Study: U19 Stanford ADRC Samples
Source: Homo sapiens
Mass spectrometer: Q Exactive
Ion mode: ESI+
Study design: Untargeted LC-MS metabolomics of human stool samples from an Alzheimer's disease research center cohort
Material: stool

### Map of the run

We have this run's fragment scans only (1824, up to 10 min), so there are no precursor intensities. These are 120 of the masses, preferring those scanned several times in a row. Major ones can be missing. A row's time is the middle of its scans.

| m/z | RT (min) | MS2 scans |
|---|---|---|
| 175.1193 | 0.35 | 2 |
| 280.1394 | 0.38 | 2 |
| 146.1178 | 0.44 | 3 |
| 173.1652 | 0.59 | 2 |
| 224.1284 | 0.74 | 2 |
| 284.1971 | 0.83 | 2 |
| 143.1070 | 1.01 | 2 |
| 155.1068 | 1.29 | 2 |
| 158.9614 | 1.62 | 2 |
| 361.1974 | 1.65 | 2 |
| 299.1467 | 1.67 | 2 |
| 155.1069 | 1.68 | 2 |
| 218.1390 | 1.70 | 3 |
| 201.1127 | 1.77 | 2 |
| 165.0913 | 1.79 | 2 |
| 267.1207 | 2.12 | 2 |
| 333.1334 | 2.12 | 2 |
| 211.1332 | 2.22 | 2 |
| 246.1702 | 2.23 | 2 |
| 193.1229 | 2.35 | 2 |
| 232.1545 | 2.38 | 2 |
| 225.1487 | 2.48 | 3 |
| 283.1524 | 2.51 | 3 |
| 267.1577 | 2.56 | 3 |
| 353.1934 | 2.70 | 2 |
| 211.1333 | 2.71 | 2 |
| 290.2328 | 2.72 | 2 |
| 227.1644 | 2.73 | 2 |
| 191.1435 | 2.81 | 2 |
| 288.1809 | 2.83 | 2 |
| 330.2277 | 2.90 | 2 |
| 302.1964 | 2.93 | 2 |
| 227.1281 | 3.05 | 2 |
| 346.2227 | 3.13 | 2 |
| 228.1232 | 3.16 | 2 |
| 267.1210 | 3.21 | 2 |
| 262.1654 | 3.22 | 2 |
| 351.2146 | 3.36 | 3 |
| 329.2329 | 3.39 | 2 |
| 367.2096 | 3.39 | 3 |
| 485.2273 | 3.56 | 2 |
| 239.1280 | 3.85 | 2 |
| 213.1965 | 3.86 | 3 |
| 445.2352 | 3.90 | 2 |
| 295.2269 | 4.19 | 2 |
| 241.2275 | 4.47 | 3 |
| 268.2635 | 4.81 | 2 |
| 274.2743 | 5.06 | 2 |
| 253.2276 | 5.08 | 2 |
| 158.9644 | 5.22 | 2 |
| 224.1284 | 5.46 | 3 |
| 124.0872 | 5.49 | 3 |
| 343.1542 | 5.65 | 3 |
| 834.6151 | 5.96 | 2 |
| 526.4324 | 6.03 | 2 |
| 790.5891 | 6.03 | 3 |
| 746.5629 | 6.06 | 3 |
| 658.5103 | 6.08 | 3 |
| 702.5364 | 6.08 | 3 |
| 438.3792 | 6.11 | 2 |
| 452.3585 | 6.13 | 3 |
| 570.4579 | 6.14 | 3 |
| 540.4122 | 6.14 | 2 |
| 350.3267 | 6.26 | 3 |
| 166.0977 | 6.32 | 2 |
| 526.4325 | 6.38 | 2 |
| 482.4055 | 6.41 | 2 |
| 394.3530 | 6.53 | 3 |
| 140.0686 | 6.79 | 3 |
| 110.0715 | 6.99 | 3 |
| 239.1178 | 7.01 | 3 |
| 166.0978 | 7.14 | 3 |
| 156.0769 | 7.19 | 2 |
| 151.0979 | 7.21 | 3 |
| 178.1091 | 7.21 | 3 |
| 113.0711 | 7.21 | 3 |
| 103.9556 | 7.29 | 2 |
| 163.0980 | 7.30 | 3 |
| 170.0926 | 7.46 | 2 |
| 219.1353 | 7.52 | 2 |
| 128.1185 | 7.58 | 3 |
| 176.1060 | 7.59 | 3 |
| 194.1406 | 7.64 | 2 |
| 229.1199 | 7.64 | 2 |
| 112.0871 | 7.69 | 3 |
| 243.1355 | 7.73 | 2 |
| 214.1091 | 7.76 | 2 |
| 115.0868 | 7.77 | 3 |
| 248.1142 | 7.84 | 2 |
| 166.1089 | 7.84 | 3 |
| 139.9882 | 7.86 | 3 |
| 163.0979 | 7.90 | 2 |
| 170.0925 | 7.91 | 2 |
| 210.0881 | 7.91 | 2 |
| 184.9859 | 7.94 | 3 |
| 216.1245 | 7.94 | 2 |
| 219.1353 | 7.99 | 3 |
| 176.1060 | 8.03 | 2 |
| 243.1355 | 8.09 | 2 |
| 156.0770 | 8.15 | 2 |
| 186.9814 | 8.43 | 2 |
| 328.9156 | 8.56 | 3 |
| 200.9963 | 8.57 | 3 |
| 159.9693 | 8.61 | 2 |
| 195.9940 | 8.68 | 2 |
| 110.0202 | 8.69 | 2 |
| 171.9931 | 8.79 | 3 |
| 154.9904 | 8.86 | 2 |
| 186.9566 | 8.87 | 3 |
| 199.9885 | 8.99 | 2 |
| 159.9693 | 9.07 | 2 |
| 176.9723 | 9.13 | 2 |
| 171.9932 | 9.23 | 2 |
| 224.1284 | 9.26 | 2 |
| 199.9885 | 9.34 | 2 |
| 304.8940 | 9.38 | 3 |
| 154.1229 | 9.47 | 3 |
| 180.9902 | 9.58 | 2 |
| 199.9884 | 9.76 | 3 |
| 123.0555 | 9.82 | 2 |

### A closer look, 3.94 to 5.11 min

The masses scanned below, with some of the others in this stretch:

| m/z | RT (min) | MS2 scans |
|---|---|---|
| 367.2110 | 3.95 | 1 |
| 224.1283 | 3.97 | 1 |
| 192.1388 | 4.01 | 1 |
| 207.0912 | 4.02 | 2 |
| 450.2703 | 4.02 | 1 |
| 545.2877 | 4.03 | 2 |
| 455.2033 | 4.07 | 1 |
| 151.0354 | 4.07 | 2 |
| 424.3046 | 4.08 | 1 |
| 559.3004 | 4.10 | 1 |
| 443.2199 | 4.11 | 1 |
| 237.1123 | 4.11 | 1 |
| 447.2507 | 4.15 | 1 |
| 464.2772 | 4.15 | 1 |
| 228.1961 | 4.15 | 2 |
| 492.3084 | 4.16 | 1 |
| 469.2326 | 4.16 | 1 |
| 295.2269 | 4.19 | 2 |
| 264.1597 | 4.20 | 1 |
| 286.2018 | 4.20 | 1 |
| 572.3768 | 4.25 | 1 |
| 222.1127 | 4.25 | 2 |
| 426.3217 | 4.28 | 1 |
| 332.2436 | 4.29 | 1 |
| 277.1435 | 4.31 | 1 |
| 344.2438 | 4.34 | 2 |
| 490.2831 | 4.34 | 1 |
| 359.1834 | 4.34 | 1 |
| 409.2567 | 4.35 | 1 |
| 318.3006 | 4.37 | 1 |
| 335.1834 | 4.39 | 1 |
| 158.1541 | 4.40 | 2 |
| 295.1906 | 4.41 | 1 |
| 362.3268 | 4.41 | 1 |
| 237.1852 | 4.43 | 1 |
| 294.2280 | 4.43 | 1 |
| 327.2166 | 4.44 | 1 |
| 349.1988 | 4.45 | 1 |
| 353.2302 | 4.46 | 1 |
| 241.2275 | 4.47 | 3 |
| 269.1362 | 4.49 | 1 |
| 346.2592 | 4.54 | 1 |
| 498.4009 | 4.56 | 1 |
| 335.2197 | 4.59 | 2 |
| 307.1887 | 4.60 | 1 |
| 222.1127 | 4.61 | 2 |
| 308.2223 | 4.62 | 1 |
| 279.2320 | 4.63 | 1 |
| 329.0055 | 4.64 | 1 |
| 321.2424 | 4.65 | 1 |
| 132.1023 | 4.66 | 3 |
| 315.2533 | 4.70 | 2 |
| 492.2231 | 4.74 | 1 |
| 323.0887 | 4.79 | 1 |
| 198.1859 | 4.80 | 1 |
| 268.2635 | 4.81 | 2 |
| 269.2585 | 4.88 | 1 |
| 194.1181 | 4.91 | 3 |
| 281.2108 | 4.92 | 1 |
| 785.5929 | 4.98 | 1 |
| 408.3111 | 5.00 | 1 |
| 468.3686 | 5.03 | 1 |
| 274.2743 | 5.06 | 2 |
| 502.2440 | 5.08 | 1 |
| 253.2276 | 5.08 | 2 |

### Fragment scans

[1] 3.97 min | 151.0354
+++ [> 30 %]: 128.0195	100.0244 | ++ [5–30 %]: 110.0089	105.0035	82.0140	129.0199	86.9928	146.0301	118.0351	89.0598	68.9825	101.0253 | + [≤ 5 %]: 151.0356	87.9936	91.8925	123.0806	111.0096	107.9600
Reads as magnesium adduct ion (MgC5H7N2O2+).

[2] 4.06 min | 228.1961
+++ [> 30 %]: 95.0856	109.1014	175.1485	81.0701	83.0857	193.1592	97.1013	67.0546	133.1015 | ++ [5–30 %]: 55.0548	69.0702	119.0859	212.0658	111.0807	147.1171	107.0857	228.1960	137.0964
Ion formula C13H26NO2+; adduct and structure open. Likely class: Fatty Acyls.
Fragment ions:
m/z 55.0548 C4H7+ (C9H19NO2 lost)
m/z 67.0546 C5H7+ (C8H19NO2 lost)
m/z 69.0702 C5H9+ (C8H17NO2 lost)
m/z 81.0701 C6H9+ (C7H17NO2 lost)
m/z 83.0857 C6H11+ (C7H15NO2 lost)
m/z 95.0856 C7H11+ (C6H15NO2 lost)
m/z 97.1013 C7H13+ (C6H13NO2 lost)
m/z 107.0857 C8H11+
m/z 109.1014 C8H13+ (C5H13NO2 lost)
m/z 111.0807 C7H11O+ (C6H15NO lost)
m/z 119.0859 C9H11+
m/z 133.1015 C10H13+
m/z 147.1171 C11H15+
m/z 175.1485 C13H19+ (2 H2O + NH3 lost)
m/z 193.1592 C13H21O+ (H2O + NH3 lost)
m/z 228.1960 C13H26NO2+ precursor

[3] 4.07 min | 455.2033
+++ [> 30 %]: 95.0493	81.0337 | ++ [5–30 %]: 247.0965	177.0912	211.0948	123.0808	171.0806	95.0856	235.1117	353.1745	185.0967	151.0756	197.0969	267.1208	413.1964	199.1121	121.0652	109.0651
Tentative formulas, best first: C24H32NaO7+, score 0.13. Low-mass fragments fit 123.0808 C8H11O+, 121.0652 C8H9O+, 109.0651 C7H9O+, 95.0856 C7H11+, 95.0493 C6H7O+, 81.0337 C5H5O+.

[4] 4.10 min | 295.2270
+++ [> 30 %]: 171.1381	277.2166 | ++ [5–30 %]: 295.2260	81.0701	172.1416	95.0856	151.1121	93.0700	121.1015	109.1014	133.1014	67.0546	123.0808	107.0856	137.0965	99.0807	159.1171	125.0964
Ion formula C18H31O3+; adduct and structure open.
Fragment ions:
m/z 67.0546 C5H7+
m/z 81.0701 C6H9+
m/z 93.0700 C7H9+
m/z 95.0856 C7H11+
m/z 99.0807 C6H11O+ (C12H20O2 lost)
m/z 107.0856 C8H11+ (C10H20O3 lost)
m/z 109.1014 C8H13+ (C10H18O3 lost)
m/z 121.1015 C9H13+ (C9H18O3 lost)
m/z 123.0808 C8H11O+ (C10H20O2 lost)
m/z 125.0964 C8H13O+ (C10H18O2 lost)
m/z 133.1014 C10H13+ (C8H18O3 lost)
m/z 137.0965 C9H13O+ (C9H18O2 lost)
m/z 151.1121 C10H15O+ (C8H16O2 lost)
m/z 159.1171 C12H15+
m/z 171.1381 C10H19O2+ (C8H12O lost)
m/z 277.2166 C18H29O2+ (H2O lost)
m/z 295.2260 C18H31O3+ precursor

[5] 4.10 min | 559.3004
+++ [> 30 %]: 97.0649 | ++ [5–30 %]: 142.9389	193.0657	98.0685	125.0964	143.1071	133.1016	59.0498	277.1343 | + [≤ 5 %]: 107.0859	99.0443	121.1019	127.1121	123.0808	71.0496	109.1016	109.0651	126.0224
Low-mass fragments fit 143.1071 C8H15O2+, 133.1016 C10H13+, 125.0964 C8H13O+, 97.0649 C6H9O+, 59.0498 C3H7O+.

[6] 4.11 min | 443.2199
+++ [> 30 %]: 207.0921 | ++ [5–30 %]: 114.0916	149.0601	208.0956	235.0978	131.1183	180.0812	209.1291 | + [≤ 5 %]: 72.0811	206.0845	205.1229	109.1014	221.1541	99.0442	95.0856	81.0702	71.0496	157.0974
Tentative composition C25H27N6O2+.
Fragment ions:
m/z 72.0811 C4H10N+
m/z 114.0916 C6H12NO+
m/z 131.1183 C6H15N2O+
m/z 149.0601 C9H9O2+
m/z 180.0812 C13H10N+
m/z 205.1229 C13H17O2+
m/z 207.0921 C14H11N2+
m/z 209.1291 C11H17N2O2+
m/z 235.0978 C14H11N4+

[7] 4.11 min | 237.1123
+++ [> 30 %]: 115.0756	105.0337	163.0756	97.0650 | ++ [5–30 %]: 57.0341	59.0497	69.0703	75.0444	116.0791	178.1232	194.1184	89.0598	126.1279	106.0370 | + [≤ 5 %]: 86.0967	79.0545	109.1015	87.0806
C13H17O4+; most likely C13H16O4 as [M+H]+. No structure assigned. Likely class: Benzene and substituted derivatives.
Fragment ions:
m/z 57.0341 C3H5O+ (C10H12O3 lost)
m/z 59.0497 C3H7O+ (C10H10O3 lost)
m/z 69.0703 C5H9+ (C8H8O4 lost)
m/z 75.0444 C3H7O2+ (C10H10O2 lost)
m/z 79.0545 C6H7+ (C7H10O4 lost)
m/z 87.0806 C5H11O+ (C8H6O3 lost)
m/z 89.0598 C4H9O2+ (C9H8O2 lost)
m/z 97.0650 C6H9O+ (C7H8O3 lost)
m/z 105.0337 C7H5O+ (C6H12O3 lost)
m/z 109.1015 C8H13+ (C5H4O4 lost)
m/z 115.0756 C6H11O2+ (C7H6O2 lost)
m/z 163.0756 C10H11O2+ (C3H6O2 lost)

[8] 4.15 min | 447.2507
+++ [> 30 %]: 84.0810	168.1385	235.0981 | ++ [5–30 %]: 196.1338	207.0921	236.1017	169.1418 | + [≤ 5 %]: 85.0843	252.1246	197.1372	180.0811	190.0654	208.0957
[M+H]+ of C25H30N6O2, probably CCCCC(=O)NC1(C(=O)NCc2ccc(-c3ccccc3-c3nn[nH]n3)cc2)CCCC1. Likely class: Benzene and substituted derivatives.
Possible structures for C25H30N6O2 [M+H]+ (probability):
0.76 CCCCC(=O)NC1(C(=O)NCc2ccc(-c3ccccc3-c3nn[nH]n3)cc2)CCCC1
0.24 something else
Fragment ions:
m/z 84.0810 C5H10N+
m/z 168.1385 C10H18NO+
m/z 196.1338 C11H18NO2+
m/z 207.0921 C14H11N2+
m/z 235.0981 C14H11N4+

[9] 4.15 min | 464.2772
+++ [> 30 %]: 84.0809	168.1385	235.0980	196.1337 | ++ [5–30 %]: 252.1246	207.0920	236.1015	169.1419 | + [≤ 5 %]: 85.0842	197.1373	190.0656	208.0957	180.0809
Comes out with scan 8, and together they fit one molecule, C25H30N6O2, as [M+H]+ there and [M+NH4]+ here. [M+NH4]+ of C25H30N6O2, probably CCCCC(=O)NC1(C(=O)NCc2ccc(-c3ccccc3-c3nn[nH]n3)cc2)CCCC1. Likely class: Benzene and substituted derivatives.
Possible structures for C25H30N6O2 [M+NH4]+ (probability):
0.74 CCCCC(=O)NC1(C(=O)NCc2ccc(-c3ccccc3-c3nn[nH]n3)cc2)CCCC1
0.26 something else
Fragment ions:
m/z 84.0809 C5H10N+
m/z 168.1385 C10H18NO+
m/z 196.1337 C11H18NO2+
m/z 207.0920 C14H11N2+
m/z 235.0980 C14H11N4+
m/z 252.1246 C14H14N5+

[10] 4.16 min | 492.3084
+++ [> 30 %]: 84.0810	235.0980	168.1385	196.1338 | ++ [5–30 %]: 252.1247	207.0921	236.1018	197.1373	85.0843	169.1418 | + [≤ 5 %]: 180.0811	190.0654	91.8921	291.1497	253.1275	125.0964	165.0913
Tentative composition C29H43NNaO4+. This ion alone may not settle the call.
Fragment ions:
m/z 84.0810 C5H10N+
m/z 168.1385 C10H18NO+
m/z 196.1338 C11H18NO2+
m/z 235.0980 C14H14NNaO+•

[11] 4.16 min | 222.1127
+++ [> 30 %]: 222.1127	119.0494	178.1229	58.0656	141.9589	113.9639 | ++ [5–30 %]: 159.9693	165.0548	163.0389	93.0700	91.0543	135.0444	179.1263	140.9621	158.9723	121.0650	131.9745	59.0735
Ion formula C12H16NO3+; adduct and structure open.
Fragment ions:
m/z 58.0656 C3H8N+ (C9H8O3 lost)
m/z 91.0543 C7H7+ (C5H9NO3 lost)
m/z 93.0700 C7H9+ (C5H7NO3 lost)
m/z 119.0494 C8H7O+ (C4H9NO2 lost)
m/z 121.0650 C8H9O+ (C4H7NO2 lost)
m/z 135.0444 C8H7O2+ (C4H9NO lost)
m/z 163.0389 C9H7O3+ (C3H9N lost)
m/z 165.0548 C9H9O3+ (C3H7N lost)
m/z 178.1229 C11H16NO+ (CO2 lost)
m/z 222.1127 C12H16NO3+ precursor

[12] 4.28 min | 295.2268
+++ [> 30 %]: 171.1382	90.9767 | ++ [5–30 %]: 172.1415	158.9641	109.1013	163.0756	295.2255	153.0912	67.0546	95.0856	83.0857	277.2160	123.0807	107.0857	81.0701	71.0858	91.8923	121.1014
Ion formula C18H31O3+; adduct and structure open.
Fragment ions:
m/z 67.0546 C5H7+
m/z 71.0858 C5H11+
m/z 81.0701 C6H9+
m/z 83.0857 C6H11+
m/z 95.0856 C7H11+
m/z 107.0857 C8H11+ (C10H20O3 lost)
m/z 109.1013 C8H13+ (C10H18O3 lost)
m/z 121.1014 C9H13+ (C9H18O3 lost)
m/z 123.0807 C8H11O+ (C10H20O2 lost)
m/z 153.0912 C9H13O2+ (C9H18O lost)
m/z 171.1382 C10H19O2+ (C8H12O lost)
m/z 277.2160 C18H29O2+ (H2O lost)
m/z 295.2255 C18H31O3+ precursor

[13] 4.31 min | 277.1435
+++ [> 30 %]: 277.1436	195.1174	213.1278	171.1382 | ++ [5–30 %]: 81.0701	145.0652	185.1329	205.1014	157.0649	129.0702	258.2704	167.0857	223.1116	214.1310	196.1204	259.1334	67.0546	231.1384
Ion formula C16H21O4+; adduct and structure open.
Fragment ions:
m/z 67.0546 C5H7+
m/z 81.0701 C6H9+ (C10H12O4 lost)
m/z 129.0702 C10H9+ (C6H12O4 lost)
m/z 145.0652 C10H9O+ (C6H12O3 lost)
m/z 157.0649 C11H9O+ (C5H12O3 lost)
m/z 167.0857 C13H11+
m/z 185.1329 C14H17+ (C2H4O4 lost)
m/z 195.1174 C15H15+
m/z 205.1014 C16H13+
m/z 213.1278 C15H17O+ (CH2O2 + H2O lost)
m/z 223.1116 C16H15O+ (3 H2O lost)
m/z 231.1384 C15H19O2+ (CH2O2 lost)
m/z 259.1334 C16H19O3+ (H2O lost)
m/z 277.1436 C16H21O4+ precursor

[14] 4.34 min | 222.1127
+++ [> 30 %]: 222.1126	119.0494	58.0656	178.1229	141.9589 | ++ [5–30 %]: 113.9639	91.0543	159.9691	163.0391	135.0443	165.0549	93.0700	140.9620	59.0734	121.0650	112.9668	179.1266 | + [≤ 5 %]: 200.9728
Ion formula C12H16NO3+; adduct and structure open.
Fragment ions:
m/z 58.0656 C3H8N+ (C9H8O3 lost)
m/z 91.0543 C7H7+ (C5H9NO3 lost)
m/z 93.0700 C7H9+ (C5H7NO3 lost)
m/z 119.0494 C8H7O+ (C4H9NO2 lost)
m/z 121.0650 C8H9O+ (C4H7NO2 lost)
m/z 135.0443 C8H7O2+ (C4H9NO lost)
m/z 163.0391 C9H7O3+ (C3H9N lost)
m/z 165.0549 C9H9O3+ (C3H7N lost)
m/z 178.1229 C11H16NO+ (CO2 lost)
m/z 222.1126 C12H16NO3+ precursor

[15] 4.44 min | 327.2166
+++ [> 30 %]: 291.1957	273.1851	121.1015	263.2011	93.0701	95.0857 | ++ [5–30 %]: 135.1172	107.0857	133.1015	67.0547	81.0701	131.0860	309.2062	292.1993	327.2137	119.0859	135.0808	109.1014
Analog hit: FA 18:2;O3 | [M+H-H2O]+ | delta +15.9949 | +O. 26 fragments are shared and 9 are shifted. Ion formula C18H31O5+. Suggests an extra oxygen (hydroxylated or oxidized form). The link is tentative.
Fragment ions:
m/z 67.0547 C5H7+
m/z 81.0701 C6H9+
m/z 93.0701 C7H9+
m/z 95.0857 C7H11+
m/z 107.0857 C8H11+
m/z 109.1014 C8H13+
m/z 119.0859 C9H11+
m/z 121.1015 C9H13+
m/z 131.0860 C10H11+
m/z 133.1015 C10H13+ (C8H18O5 lost)
m/z 135.0808 C9H11O+ (C9H20O4 lost)
m/z 135.1172 C10H15+ (C8H16O5 lost)
m/z 273.1851 C18H25O2+ (3 H2O lost)
m/z 291.1957 C18H27O3+ (2 H2O lost)
m/z 309.2062 C18H29O4+ (H2O lost)
m/z 327.2137 C18H31O5+ precursor

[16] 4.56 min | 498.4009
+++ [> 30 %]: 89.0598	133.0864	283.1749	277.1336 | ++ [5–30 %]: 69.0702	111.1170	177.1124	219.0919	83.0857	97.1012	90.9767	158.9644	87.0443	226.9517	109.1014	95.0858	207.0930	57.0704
C25H56NO8+; most likely C25H52O8 as [M+NH4]+. No structure assigned.
Possible structures for C25H52O8 [M+NH4]+ (probability):
0.08 CCCCCCCCCCCC(O)COCCOCCOCCOCCOCCOCCO (in silico)
0.05 CCCCCCCCCCC(O)CCOCCOCCOCCOCCOCCOCCO (in silico)
0.87 something else
Fragment ions:
m/z 57.0704 C4H9+
m/z 69.0702 C5H9+
m/z 83.0857 C6H11+
m/z 87.0443 C4H7O2+
m/z 89.0598 C4H9O2+
m/z 95.0858 C7H11+
m/z 97.1012 C7H13+
m/z 109.1014 C8H13+
m/z 111.1170 C8H15+
m/z 133.0864 C6H13O3+
m/z 177.1124 C8H17O4+
m/z 283.1749 C12H27O7+

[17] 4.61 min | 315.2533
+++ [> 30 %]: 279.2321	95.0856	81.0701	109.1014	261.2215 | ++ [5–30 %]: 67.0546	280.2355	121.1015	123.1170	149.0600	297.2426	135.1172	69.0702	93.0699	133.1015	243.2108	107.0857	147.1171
C18H35O4+; most likely C18H34O4 as [M+H]+. No structure assigned.
Possible structures for C18H34O4 [M+H]+ (probability):
0.10 18-hydroxy-(9,10)-epoxy-octadecanoate, O=C(O)CCCCCCCC1OC1CCCCCCCCO
0.90 something else
Fragment ions:
m/z 67.0546 C5H7+
m/z 69.0702 C5H9+
m/z 81.0701 C6H9+
m/z 93.0699 C7H9+
m/z 95.0856 C7H11+
m/z 107.0857 C8H11+
m/z 109.1014 C8H13+
m/z 121.1015 C9H13+
m/z 123.1170 C9H15+ (C9H20O4 lost)
m/z 133.1015 C10H13+
m/z 135.1172 C10H15+
m/z 147.1171 C11H15+
m/z 243.2108 C18H27+
m/z 261.2215 C18H29O+ (3 H2O lost)
m/z 279.2321 C18H31O2+ (2 H2O lost)
m/z 297.2426 C18H33O3+ (H2O lost)

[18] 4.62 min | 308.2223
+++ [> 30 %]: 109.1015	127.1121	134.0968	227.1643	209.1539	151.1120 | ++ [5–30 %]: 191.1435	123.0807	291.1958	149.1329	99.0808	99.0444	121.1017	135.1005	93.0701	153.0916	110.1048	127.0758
Ion formula C18H30NO3+; adduct and structure open.
Fragment ions:
m/z 93.0701 C7H9+
m/z 99.0444 C5H7O2+
m/z 99.0808 C6H11O+
m/z 109.1015 C8H13+ (C10H17NO3 lost)
m/z 121.1017 C9H13+ (C9H17NO3 lost)
m/z 123.0807 C8H11O+ (C10H19NO2 lost)
m/z 127.0758 C7H11O2+ (C11H19NO lost)
m/z 127.1121 C8H15O+ (C10H15NO2 lost)
m/z 134.0968 C9H12N+ (C9H18O3 lost)
m/z 149.1329 C11H17+ (C7H13NO3 lost)
m/z 151.1120 C10H15O+ (C8H15NO2 lost)
m/z 153.0916 C9H13O2+ (C9H17NO lost)
m/z 191.1435 C13H19O+ (C5H11NO2 lost)
m/z 209.1539 C13H21O2+ (C5H9NO lost)
m/z 227.1643 C13H23O3+ (C5H7N lost)
m/z 291.1958 C18H27O3+ (NH3 lost)

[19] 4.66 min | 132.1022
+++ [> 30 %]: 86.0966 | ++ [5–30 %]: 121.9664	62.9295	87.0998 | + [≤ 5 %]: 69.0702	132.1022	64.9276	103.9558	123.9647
C6H14NO2+; most likely C6H13NO2 as [M+H]+. No structure assigned. Likely class: Carboxylic acids and derivatives.
Possible structures for C6H13NO2 [M+H]+ (probability):
0.34 Leucine, CC(C)CC(N)C(=O)O
0.13 Isoleucine, CCC(C)C(N)C(=O)O
0.53 something else
Fragment ions:
m/z 69.0702 C5H9+ (CH5NO2 lost)
m/z 86.0966 C5H12N+ (CH2O2 lost)
m/z 132.1022 C6H14NO2+ precursor

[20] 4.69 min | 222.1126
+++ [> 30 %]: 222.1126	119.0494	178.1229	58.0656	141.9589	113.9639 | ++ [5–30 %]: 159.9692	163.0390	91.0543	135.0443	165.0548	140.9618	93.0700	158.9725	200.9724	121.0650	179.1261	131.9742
Ion formula C12H16NO3+; adduct and structure open.
Fragment ions:
m/z 58.0656 C3H8N+ (C9H8O3 lost)
m/z 91.0543 C7H7+ (C5H9NO3 lost)
m/z 93.0700 C7H9+ (C5H7NO3 lost)
m/z 119.0494 C8H7O+ (C4H9NO2 lost)
m/z 121.0650 C8H9O+ (C4H7NO2 lost)
m/z 135.0443 C8H7O2+ (C4H9NO lost)
m/z 163.0390 C9H7O3+ (C3H9N lost)
m/z 165.0548 C9H9O3+ (C3H7N lost)
m/z 178.1229 C11H16NO+ (CO2 lost)
m/z 222.1126 C12H16NO3+ precursor

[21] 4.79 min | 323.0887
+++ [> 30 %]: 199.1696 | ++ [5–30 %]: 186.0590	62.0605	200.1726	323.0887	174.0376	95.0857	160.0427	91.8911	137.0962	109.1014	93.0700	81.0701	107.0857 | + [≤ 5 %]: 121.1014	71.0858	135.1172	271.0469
Low-mass fragments fit 137.0962 C9H13O+, 109.1014 C8H13+, 107.0857 C8H11+, 95.0857 C7H11+, 93.0700 C7H9+, 81.0701 C6H9+, 62.0605 C2H8NO+.

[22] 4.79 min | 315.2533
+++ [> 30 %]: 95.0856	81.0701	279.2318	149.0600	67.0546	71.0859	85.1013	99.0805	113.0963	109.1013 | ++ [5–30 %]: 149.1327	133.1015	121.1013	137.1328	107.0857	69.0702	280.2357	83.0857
C18H35O4+; most likely C18H34O4 as [M+H]+. No structure assigned.
Fragment ions:
m/z 67.0546 C5H7+
m/z 69.0702 C5H9+
m/z 71.0859 C5H11+
m/z 81.0701 C6H9+
m/z 83.0857 C6H11+
m/z 85.1013 C6H13+
m/z 95.0856 C7H11+
m/z 99.0805 C6H11O+
m/z 107.0857 C8H11+
m/z 109.1013 C8H13+
m/z 113.0963 C7H13O+
m/z 121.1013 C9H13+
m/z 133.1015 C10H13+
m/z 137.1328 C10H17+ (C8H18O4 lost)
m/z 149.1327 C11H17+
m/z 279.2318 C18H31O2+ (2 H2O lost)

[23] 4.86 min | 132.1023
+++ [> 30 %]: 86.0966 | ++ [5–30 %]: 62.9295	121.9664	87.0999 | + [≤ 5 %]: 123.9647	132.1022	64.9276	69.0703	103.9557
C6H14NO2+; most likely C6H13NO2 as [M+H]+. No structure assigned. Likely class: Carboxylic acids and derivatives.
Possible structures for C6H13NO2 [M+H]+ (probability):
0.34 Leucine, CC(C)CC(N)C(=O)O
0.13 Isoleucine, CCC(C)C(N)C(=O)O
0.53 something else
Fragment ions:
m/z 86.0966 C5H12N+ (CH2O2 lost)
m/z 132.1022 C6H14NO2+ precursor

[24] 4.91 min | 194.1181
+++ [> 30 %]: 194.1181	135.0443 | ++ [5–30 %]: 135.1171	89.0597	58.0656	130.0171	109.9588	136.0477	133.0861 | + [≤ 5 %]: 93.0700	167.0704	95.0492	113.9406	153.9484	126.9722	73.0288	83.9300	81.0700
Ion formula C11H16NO2+; adduct and structure open.
Possible structures (probability):
0.22 (3-carboxyphenyl)methyl-trimethylazanium, C[N+](C)(C)Cc1cccc(C(=O)O)c1 as [M]+
0.17 (4-carboxyphenyl)methyl-trimethylazanium, C[N+](C)(C)Cc1ccc(C(=O)O)cc1 as [M]+
0.11 1,3-Benzodioxolylbutanamine, CCC(N)Cc1ccc2c(c1)OCO2 as [M+H]+
0.03 C[N+](C)(C)CC(=O)c1ccc(O)cc1 as [M]+ (in silico)
0.47 something else
Fragment ions:
m/z 58.0656 C3H8N+ (C8H8O2 lost)
m/z 73.0288 C3H5O2+ (C8H11N lost)
m/z 81.0700 C6H9+ (C5H7NO2 lost)
m/z 93.0700 C7H9+ (C4H7NO2 lost)
m/z 95.0492 C6H7O+ (C5H9NO lost)
m/z 135.0443 C8H7O2+ (C3H9N lost)
m/z 135.1171 C10H15+ (CHNO2 lost)
m/z 194.1181 C11H16NO2+ precursor

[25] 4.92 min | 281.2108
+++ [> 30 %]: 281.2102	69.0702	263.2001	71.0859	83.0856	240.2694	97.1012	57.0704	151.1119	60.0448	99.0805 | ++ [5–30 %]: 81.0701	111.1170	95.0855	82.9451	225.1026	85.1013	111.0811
Ion formula C17H29O3+; adduct and structure open.
Fragment ions:
m/z 57.0704 C4H9+
m/z 69.0702 C5H9+
m/z 71.0859 C5H11+
m/z 81.0701 C6H9+
m/z 83.0856 C6H11+ (C11H18O3 lost)
m/z 85.1013 C6H13+ (C11H16O3 lost)
m/z 95.0855 C7H11+ (C10H18O3 lost)
m/z 97.1012 C7H13+ (C10H16O3 lost)
m/z 99.0805 C6H11O+ (C11H18O2 lost)
m/z 111.0811 C7H11O+ (C10H18O2 lost)
m/z 111.1170 C8H15+ (C9H14O3 lost)
m/z 151.1119 C10H15O+ (C7H14O2 lost)
m/z 263.2001 C17H27O2+ (H2O lost)
m/z 281.2102 C17H29O3+ precursor

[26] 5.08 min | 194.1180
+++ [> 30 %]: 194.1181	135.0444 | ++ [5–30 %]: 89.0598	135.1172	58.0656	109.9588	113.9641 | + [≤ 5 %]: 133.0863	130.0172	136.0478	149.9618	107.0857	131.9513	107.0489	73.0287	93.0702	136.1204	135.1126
Ion formula C11H16NO2+; adduct and structure open.
Possible structures (probability):
0.22 (3-carboxyphenyl)methyl-trimethylazanium, C[N+](C)(C)Cc1cccc(C(=O)O)c1 as [M]+
0.17 (4-carboxyphenyl)methyl-trimethylazanium, C[N+](C)(C)Cc1ccc(C(=O)O)cc1 as [M]+
0.11 1,3-Benzodioxolylbutanamine, CCC(N)Cc1ccc2c(c1)OCO2 as [M+H]+
0.03 C[N+](C)(C)CC(=O)c1ccc(O)cc1 as [M]+ (in silico)
0.47 something else
Fragment ions:
m/z 58.0656 C3H8N+ (C8H8O2 lost)
m/z 73.0287 C3H5O2+ (C8H11N lost)
m/z 93.0702 C7H9+ (C4H7NO2 lost)
m/z 107.0489 C7H7O+ (C4H9NO lost)
m/z 107.0857 C8H11+ (C3H5NO2 lost)
m/z 135.0444 C8H7O2+ (C3H9N lost)
m/z 135.1172 C10H15+ (CHNO2 lost)
m/z 194.1181 C11H16NO2+ precursor

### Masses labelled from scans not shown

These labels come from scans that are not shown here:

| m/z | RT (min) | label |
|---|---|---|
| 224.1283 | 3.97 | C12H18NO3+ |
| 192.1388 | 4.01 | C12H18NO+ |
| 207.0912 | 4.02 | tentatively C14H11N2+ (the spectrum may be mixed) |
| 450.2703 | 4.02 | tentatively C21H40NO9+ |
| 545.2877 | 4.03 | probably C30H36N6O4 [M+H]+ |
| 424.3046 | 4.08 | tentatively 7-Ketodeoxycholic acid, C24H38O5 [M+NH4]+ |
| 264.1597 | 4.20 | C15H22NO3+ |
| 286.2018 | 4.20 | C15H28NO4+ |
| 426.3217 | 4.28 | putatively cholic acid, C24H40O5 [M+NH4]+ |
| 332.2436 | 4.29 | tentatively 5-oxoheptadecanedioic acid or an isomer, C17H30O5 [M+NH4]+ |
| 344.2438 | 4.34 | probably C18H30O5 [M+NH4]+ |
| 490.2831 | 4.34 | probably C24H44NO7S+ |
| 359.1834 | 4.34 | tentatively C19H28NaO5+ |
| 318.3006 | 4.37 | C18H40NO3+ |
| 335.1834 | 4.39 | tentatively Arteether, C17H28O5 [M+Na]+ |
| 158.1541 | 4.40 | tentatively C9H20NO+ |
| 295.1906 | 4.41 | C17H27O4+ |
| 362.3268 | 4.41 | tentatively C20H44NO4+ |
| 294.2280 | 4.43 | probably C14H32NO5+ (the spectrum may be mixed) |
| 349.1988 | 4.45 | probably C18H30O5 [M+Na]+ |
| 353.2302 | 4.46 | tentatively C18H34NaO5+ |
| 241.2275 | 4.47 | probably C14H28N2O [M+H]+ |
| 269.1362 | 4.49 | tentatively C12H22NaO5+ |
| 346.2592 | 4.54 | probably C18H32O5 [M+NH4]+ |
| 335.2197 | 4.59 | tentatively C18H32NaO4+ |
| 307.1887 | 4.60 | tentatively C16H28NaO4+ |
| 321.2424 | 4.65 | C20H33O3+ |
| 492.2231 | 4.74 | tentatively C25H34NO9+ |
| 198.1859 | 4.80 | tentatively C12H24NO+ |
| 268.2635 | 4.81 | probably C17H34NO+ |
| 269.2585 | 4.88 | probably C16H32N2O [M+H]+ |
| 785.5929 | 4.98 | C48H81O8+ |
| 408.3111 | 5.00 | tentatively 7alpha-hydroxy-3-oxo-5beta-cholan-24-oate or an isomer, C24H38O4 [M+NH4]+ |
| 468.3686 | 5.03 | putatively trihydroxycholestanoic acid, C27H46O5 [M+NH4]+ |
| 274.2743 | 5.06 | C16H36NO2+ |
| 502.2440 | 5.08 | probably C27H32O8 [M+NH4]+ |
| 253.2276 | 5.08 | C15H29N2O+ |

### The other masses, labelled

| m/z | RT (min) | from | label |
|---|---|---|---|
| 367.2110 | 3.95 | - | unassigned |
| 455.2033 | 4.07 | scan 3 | unassigned |
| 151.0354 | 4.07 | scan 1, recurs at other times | probably a magnesium adduct ion (perhaps background, or a peak's tail) |
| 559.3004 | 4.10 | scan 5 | unassigned |
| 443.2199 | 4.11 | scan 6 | tentatively C25H27N6O2+ |
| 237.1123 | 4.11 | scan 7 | probably C13H16O4 [M+H]+ |
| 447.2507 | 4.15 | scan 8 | likely CCCCC(=O)NC1(C(=O)NCc2ccc(-c3ccccc3-c3nn[nH]n3)cc2)CCCC1, C25H30N6O2 [M+H]+ |
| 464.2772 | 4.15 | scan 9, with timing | probably [M+NH4]+ of the molecule that gives 447.2507 (C25H30N6O2) |
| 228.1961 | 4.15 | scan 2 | C13H26NO2+ |
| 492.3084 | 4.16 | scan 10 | tentatively C29H43NNaO4+ |
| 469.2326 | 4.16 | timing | probably [M+Na]+ of the molecule that gives 447.2507 (C25H30N6O2) |
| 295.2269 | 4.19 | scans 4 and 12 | C18H31O3+ |
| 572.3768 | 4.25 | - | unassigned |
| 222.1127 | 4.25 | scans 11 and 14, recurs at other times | C12H16NO3+ (perhaps background, or a peak's tail) |
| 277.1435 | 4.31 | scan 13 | C16H21O4+ |
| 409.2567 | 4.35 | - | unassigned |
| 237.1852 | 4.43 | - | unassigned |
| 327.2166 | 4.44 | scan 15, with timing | probably [M+H]+ of the molecule that gives 349.1988 (C18H30O5) |
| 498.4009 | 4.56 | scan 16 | probably C25H52O8 [M+NH4]+ |
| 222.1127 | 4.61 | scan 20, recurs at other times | C12H16NO3+ (perhaps background, or a peak's tail) |
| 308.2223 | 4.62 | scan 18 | C18H30NO3+ |
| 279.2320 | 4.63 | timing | probably [M+H-2H2O]+ of the molecule that gives 315.2533 (C18H34O4) |
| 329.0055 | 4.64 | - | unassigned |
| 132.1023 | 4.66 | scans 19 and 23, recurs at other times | probably C6H13NO2 [M+H]+ (perhaps background, or a peak's tail) |
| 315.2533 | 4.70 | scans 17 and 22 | probably C18H34O4 [M+H]+ |
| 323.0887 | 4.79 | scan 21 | unassigned |
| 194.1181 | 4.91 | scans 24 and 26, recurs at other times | C11H16NO2+ (perhaps background, or a peak's tail) |
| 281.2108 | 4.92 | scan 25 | C17H29O3+ |

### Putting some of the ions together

- At 4.15 min, 3 masses probably come from one molecule, likely CCCCC(=O)NC1(C(=O)NCc2ccc(-c3ccccc3-c3nn[nH]n3)cc2)CCCC1 (C25H30N6O2): 447.2507 [M+H]+, 469.2326 [M+Na]+ and 464.2772 [M+NH4]+.
- At 4.45 min, 2 masses probably come from one molecule, C18H30O5: 349.1988 [M+Na]+ and 327.2166 [M+H]+.
- At 4.70 min, 2 masses probably come from one molecule, C18H34O4: 315.2533 [M+H]+ and 279.2320 [M+H-2H2O]+.